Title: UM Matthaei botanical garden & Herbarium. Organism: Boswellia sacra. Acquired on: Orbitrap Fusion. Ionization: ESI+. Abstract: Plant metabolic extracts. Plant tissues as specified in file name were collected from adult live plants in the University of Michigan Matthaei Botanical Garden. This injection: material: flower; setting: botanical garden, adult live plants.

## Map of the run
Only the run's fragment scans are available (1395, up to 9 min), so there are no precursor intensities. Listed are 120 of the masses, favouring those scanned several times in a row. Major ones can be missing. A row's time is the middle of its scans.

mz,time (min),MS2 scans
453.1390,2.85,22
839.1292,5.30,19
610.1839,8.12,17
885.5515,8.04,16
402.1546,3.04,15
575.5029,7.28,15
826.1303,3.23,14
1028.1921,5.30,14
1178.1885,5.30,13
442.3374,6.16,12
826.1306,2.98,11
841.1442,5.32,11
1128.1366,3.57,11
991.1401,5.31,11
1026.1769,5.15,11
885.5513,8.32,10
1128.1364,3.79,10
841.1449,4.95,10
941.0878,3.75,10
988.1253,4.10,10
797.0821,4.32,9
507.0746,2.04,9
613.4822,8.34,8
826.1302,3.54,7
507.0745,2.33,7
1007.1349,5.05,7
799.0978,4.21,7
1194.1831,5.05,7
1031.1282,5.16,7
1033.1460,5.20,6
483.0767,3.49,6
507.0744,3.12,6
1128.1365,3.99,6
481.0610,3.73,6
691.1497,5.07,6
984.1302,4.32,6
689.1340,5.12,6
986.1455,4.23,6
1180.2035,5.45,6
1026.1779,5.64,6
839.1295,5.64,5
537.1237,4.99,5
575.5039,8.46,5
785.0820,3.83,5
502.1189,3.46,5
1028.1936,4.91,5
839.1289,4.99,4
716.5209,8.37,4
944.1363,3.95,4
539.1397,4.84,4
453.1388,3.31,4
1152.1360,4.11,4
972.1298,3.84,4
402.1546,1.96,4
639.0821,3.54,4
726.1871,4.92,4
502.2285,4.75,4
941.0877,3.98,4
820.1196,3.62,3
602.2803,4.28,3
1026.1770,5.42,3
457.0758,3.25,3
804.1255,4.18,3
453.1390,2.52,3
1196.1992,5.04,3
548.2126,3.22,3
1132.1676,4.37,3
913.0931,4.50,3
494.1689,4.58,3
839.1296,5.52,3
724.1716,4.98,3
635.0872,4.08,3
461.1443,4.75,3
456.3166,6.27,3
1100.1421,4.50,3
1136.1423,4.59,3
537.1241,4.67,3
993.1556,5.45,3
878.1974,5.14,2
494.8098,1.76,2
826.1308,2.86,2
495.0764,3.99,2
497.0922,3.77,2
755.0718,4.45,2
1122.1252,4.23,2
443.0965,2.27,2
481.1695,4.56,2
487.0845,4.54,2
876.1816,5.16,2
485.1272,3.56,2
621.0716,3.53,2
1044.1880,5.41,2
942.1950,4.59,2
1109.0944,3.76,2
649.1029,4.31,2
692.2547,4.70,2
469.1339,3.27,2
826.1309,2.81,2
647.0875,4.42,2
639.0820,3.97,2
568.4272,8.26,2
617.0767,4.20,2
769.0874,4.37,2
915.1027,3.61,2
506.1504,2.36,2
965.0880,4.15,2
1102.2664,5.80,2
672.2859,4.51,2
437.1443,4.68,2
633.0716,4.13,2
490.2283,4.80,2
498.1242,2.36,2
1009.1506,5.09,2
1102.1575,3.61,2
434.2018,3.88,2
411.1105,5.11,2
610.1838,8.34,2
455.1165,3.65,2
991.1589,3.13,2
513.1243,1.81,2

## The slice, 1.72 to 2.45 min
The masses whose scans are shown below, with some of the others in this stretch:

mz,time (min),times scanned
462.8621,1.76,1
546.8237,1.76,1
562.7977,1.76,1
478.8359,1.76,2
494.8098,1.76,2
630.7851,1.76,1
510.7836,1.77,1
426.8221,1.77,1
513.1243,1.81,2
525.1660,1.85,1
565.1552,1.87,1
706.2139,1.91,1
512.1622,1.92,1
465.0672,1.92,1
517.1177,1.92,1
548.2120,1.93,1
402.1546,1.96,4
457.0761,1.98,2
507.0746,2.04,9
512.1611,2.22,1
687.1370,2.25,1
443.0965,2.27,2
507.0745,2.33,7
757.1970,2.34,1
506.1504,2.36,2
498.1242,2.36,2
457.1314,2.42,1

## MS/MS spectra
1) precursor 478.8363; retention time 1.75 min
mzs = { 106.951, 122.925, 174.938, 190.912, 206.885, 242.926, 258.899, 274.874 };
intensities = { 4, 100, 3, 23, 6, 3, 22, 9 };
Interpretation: Likely inorganic or metal-containing ion.

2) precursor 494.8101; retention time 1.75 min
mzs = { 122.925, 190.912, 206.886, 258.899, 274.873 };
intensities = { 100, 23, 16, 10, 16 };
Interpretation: Likely inorganic or metal-containing ion.

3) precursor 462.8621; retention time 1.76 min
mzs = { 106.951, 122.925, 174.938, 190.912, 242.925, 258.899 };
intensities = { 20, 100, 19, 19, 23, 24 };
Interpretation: Likely inorganic or metal-containing ion.

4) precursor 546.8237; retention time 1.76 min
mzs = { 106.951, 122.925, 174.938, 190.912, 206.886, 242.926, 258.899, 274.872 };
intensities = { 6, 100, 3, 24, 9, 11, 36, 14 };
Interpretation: Likely inorganic or metal-containing ion.

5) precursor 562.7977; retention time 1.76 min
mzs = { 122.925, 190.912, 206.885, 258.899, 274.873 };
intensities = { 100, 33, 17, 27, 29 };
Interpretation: Likely inorganic or metal-containing ion.

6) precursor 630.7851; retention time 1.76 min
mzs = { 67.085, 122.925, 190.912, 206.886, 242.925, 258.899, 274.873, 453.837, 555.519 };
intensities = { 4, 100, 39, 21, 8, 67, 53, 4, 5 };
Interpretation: Likely inorganic or metal-containing ion.

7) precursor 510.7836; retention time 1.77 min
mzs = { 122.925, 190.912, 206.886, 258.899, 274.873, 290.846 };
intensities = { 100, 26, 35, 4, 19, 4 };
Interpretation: Likely inorganic or metal-containing ion.

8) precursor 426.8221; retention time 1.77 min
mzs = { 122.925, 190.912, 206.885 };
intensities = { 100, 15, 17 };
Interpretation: Likely inorganic or metal-containing ion.

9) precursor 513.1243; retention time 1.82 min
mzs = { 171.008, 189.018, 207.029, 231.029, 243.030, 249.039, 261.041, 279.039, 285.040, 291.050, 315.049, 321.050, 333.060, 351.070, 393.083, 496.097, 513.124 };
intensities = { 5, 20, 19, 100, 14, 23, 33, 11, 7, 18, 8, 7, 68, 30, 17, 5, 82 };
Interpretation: Neutral losses: C6H12O6 to 333.060, C12H20O10 to 189.018.

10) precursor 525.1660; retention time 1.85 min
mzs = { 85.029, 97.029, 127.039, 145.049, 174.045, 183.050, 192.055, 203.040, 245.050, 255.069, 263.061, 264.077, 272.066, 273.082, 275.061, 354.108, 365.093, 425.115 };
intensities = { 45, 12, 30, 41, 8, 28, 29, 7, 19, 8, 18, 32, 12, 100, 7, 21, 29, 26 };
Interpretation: Small ions: 145.049 C6H9O4+, 97.029 C5H5O2+, 85.029 C4H5O2+. Tentative formulas, best first: C25H30N2NaO7S+, score 0.21.

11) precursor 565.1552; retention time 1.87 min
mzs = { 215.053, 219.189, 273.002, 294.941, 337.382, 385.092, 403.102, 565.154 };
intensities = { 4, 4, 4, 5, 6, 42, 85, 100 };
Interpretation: Tentative composition C26H29O14+.
Peak assignments:
385.092: C20H17O8+
403.102: C20H19O9+
565.154: C26H29O14+ (precursor)
Chance of each structure for C26H28O14 [M+H]+:
O=c1cc(-c2ccc(O)cc2)oc2cc(O)c(C3OCC(O)C(O)C3OC3OC(CO)C(O)C(O)C3O)c(O)c12 (0.20)
something else (0.80)

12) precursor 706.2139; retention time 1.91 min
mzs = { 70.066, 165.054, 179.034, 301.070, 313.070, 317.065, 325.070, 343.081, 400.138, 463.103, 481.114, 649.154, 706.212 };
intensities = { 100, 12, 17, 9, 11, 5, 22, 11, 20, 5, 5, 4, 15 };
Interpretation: Tentative composition C36H36NO14+. A better scan would help confirm this.
Peak assignments:
70.066: C4H8N+
165.054: C9H9O3+
179.034: C9H7O4+
301.070: C16H13O6+
313.070: C17H13O6+
317.065: C16H13O7+
325.070: C18H13O6+
343.081: C18H15O7+
400.138: C21H22NO7+
463.103: C25H19O9+
481.114: C25H21O10+
706.212: C36H36NO14+ (precursor)

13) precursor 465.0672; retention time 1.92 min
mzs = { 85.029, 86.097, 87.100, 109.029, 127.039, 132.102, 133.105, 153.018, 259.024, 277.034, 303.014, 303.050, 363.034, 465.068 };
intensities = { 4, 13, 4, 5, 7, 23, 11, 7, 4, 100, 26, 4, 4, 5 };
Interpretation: Neutral losses: C6H10O5 to 303.014. Small ions: 132.102 C6H14NO2+, 86.097 C5H12N+.

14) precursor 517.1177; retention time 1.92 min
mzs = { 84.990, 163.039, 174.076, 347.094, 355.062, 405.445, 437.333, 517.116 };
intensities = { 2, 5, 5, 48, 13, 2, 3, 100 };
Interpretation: Likely formula C19H26O15 ([M+Na]+, ion C19H26NaO15+). Another ion of the same compound would help confirm this.
Peak assignments:
84.990: CH2NaO3+
163.039: C9H7O3+
347.094: C12H20NaO10+
355.062: C13H16NaO10+
517.116: C19H26NaO15+ (precursor)

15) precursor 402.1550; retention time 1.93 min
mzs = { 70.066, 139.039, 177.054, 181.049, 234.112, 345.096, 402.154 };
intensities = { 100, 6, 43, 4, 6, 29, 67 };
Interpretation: Tentative composition C21H24NO7+.
Peak assignments:
70.066: C4H8N+
139.039: C7H7O3+
177.054: C10H9O3+
181.049: C9H9O4+
234.112: C13H16NO3+
345.096: C18H17O7+ loss of C3H7N
402.154: C21H24NO7+ (precursor)
Chance of each structure for C21H23NO7 [M+H]+:
Oc1cc(C2Oc3c(c(O)cc(O)c3C3CCN3C3CC3)CC2O)cc(O)c1O (in silico) (0.11)
something else (0.89)

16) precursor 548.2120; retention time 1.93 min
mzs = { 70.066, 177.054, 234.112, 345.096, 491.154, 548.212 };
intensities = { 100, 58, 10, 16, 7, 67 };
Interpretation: Likely formula C27H33NO11 ([M+H]+, ion C27H34NO11+). Likely class: Flavonoids. A better scan would help confirm this.
Peak assignments:
70.066: C4H8N+
177.054: C10H9O3+
234.112: C13H16NO3+
345.096: C18H17O7+
491.154: C24H27O11+ loss of C3H7N
548.212: C27H34NO11+ (precursor)

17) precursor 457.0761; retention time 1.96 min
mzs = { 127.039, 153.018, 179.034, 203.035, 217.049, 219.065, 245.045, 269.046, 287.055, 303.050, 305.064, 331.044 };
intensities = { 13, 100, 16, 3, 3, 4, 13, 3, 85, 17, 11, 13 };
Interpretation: Likely formula C22H16O11 ([M+H]+, ion C22H17O11+).
Peak assignments:
153.018: C7H5O4+
179.034: C9H7O4+
245.045: C13H9O5+
287.055: C15H11O6+
303.050: C15H11O7+
331.044: C16H11O8+

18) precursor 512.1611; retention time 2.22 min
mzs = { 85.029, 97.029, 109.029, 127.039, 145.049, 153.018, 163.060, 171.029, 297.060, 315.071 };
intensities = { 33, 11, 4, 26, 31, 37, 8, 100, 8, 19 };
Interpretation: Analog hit: Fructofuranosyl 6-O-(4-hydroxybenzoyl)-alpha-D-glucopyranoside | O=C(OCC1OC(OC2(CO)OC(CO)C(O)C2O)C(O)C(O)C1O)c1ccc(O)cc1 | [M+NH4]+ | delta +31.9898 | +O2. So [M+NH4]+ of C19H26O15. Treat the relationship as a lead only.
Peak assignments:
85.029: C4H5O2+
97.029: C5H5O2+
109.029: C6H5O2+
145.049: C6H9O4+
153.018: C7H5O4+
171.029: C7H7O5+
315.071: C13H15O9+

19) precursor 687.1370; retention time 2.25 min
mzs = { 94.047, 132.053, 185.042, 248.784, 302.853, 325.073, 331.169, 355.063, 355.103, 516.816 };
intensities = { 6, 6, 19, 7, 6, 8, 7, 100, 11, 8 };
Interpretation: Tentative formulas, best first: C32H31O15S+, score 0.32.

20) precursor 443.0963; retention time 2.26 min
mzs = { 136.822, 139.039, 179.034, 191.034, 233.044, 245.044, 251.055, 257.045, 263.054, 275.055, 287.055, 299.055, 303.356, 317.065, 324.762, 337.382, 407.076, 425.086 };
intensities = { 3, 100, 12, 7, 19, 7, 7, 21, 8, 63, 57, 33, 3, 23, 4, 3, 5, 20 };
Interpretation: Likely formula C22H18O10 ([M+H]+, ion C22H19O10+). Likely class: Flavonoids.
Peak assignments:
139.039: C7H7O3+
179.034: C9H7O4+
191.034: C10H7O4+
233.044: C12H9O5+
245.044: C13H9O5+
251.055: C12H11O6+
257.045: C14H9O5+
263.054: C13H11O6+
275.055: C14H11O6+
287.055: C15H11O6+
299.055: C16H11O6+
317.065: C16H13O7+
407.076: C22H15O8+ loss of 2 H2O
425.086: C22H17O9+ loss of H2O
Chance of each structure for C22H18O10 [M+H]+:
O=C(c1cc(O)c(O)c(O)c1)C1(c2cc(O)cc(O)c2)Oc2cc(O)cc(O)c2CC1O (0.04)
O=C(O)c1ccc(O)c(O)c1C1Cc2c(O)cc(O)cc2OC1c1cc(O)c(O)c(O)c1 (0.03)
O=C1C=C2OC(C(=O)c3cc(O)c(O)c(O)c3)(c3cc(O)c(O)c(O)c3)CCC2=C(O)C1 (0.03)
something else (0.90)

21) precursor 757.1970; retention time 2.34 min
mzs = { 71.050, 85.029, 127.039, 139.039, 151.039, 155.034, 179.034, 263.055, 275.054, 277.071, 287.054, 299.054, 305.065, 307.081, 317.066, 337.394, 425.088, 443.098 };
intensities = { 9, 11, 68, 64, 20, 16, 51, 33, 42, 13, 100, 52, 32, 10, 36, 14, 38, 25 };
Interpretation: [M+H]+ of C36H36O18; a weak lead is OCC1OC(OC2Cc3c(O)cc(O)c(C4c5c(O)cc(O)cc5OC(c5ccc(O)c(O)c5)C4O)c3OC2c2cc(O)c(O)c(O)c2)C(O)C(O)C1O or something close to it. Likely class: Flavonoids.
Peak assignments:
71.050: C4H7O+
85.029: C4H5O2+
139.039: C7H7O3+
151.039: C8H7O3+
155.034: C7H7O4+
179.034: C9H7O4+
263.055: C13H11O6+
275.054: C14H11O6+
277.071: C14H13O6+
287.054: C15H11O6+
299.054: C16H11O6+
305.065: C15H13O7+
307.081: C15H15O7+
317.066: C16H13O7+
425.088: C22H17O9+
443.098: C22H19O10+
Chance of each structure for C36H36O18 [M+H]+:
OCC1OC(OC2Cc3c(O)cc(O)c(C4c5c(O)cc(O)cc5OC(c5ccc(O)c(O)c5)C4O)c3OC2c2cc(O)c(O)c(O)c2)C(O)C(O)C1O (0.07)
OCC1OC(OC2Cc3c(O)cc(O)c(C4c5c(O)cc(O)cc5OC(c5cc(O)c(O)c(O)c5)C4O)c3OC2c2ccc(O)c(O)c2)C(O)C(O)C1O (in silico) (0.05)
something else (0.88)

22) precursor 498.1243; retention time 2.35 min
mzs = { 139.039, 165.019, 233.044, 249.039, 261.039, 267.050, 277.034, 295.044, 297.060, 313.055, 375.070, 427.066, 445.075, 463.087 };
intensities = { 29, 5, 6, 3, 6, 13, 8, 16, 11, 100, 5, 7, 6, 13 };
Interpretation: Likely formula C21H20O13 ([M+NH4]+, ion C21H24NO13+). Likely class: Flavonoids.
Peak assignments:
139.039: C7H7O3+
165.019: C8H5O4+
233.044: C12H9O5+
261.039: C13H9O6+
267.050: C12H11O7+
277.034: C13H9O7+
295.044: C13H11O8+
297.060: C13H13O8+
313.055: C13H13O9+
375.070: C18H15O9+
427.066: C21H15O10+
445.075: C21H17O11+ loss of 2 H2O + NH3
463.087: C21H19O12+ loss of H2O + NH3
Chance of each structure for C21H20O13 [M+NH4]+:
O=C1OC(C(O)CO)C2(O)Oc3cc(O)c4c(c3C12O)OC(c1cc(O)c(O)c(O)c1)C(O)C4 (0.49)
O=C1OC(C(O)COc2c(O)cc(O)c3c2OC(c2cc(O)c(O)c(O)c2)C(O)C3)C(O)=C1O (0.09)
something else (0.42)

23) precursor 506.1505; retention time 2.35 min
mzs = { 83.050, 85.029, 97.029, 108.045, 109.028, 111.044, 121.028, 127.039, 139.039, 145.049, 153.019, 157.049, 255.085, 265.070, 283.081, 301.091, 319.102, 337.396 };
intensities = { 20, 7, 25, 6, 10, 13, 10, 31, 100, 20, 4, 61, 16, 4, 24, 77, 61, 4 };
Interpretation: The ion is C20H28NO14+.
Peak assignments:
83.050: C5H7O+
85.029: C4H5O2+
97.029: C5H5O2+
109.028: C6H5O2+
111.044: C6H7O2+
121.028: C7H5O2+
139.039: C7H7O3+
145.049: C6H9O4+
153.019: C7H5O4+
157.049: C7H9O4+
255.085: C12H15O6+
265.070: C13H13O6+
283.081: C13H15O7+
301.091: C13H17O8+
319.102: C13H19O9+

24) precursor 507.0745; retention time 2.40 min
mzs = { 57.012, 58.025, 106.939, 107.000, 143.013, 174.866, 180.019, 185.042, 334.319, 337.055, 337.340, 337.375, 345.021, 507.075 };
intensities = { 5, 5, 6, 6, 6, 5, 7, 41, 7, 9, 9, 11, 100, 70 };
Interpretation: Tentative composition C20H20NaO14+. A better scan would help confirm this.
Peak assignments:
185.042: C6H10NaO5+
337.055: C15H13O9+
345.021: C14H10NaO9+
507.075: C20H20NaO14+ (precursor)

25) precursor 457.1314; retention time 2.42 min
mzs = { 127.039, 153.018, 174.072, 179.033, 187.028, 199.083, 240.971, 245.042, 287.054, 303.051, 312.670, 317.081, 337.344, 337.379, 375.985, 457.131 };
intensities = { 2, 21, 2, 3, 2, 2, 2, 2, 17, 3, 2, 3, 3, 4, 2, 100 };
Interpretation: Likely formula C18H26O12 ([M+Na]+, ion C18H26NaO12+). A better scan would help confirm this.
Peak assignments:
153.018: C7H5O4+
179.033: C9H7O4+
245.042: C11H10NaO5+
287.054: C15H11O6+
457.131: C18H26NaO12+ (precursor)

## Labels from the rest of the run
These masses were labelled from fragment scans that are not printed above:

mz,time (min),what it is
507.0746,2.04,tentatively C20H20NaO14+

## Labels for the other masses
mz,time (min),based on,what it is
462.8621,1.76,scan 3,probably an inorganic or metal-containing ion
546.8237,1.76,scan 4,probably an inorganic or metal-containing ion
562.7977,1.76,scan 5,probably an inorganic or metal-containing ion
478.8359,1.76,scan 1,probably an inorganic or metal-containing ion
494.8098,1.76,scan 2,probably an inorganic or metal-containing ion
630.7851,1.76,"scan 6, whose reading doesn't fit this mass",unknown
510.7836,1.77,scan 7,probably an inorganic or metal-containing ion
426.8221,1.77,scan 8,probably an inorganic or metal-containing ion
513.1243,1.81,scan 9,unknown
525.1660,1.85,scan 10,unknown
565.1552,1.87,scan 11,tentatively C26H29O14+
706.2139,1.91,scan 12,tentatively C36H36NO14+
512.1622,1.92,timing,probably [M+NH4]+ of the molecule that gives 517.1177 (C19H26O15)
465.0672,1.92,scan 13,unknown
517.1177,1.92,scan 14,probably C19H26O15 [M+Na]+
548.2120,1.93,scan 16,probably C27H33NO11 [M+H]+
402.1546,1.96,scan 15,tentatively C21H24NO7+
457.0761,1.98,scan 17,probably C22H16O11 [M+H]+
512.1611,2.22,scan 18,probably C19H26O15 [M+NH4]+
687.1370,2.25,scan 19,unknown
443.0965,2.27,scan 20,probably C22H18O10 [M+H]+
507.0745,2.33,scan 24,tentatively C20H20NaO14+
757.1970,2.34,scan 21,"tentatively OCC1OC(OC2Cc3c(O)cc(O)c(C4c5c(O)cc(O)cc5OC(c5ccc(O)c(O)c5)C4O)c3OC2c2cc(O)c(O)c(O)c2)C(O)C(O)C1O or an isomer, C36H36O18 [M+H]+"
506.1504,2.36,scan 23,C20H28NO14+
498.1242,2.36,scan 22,probably C21H20O13 [M+NH4]+
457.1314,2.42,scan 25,probably C18H26O12 [M+Na]+

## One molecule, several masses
- At 1.92 min, 2 masses probably come from one molecule, C19H26O15: 517.1177 [M+Na]+ and 512.1622 [M+NH4]+.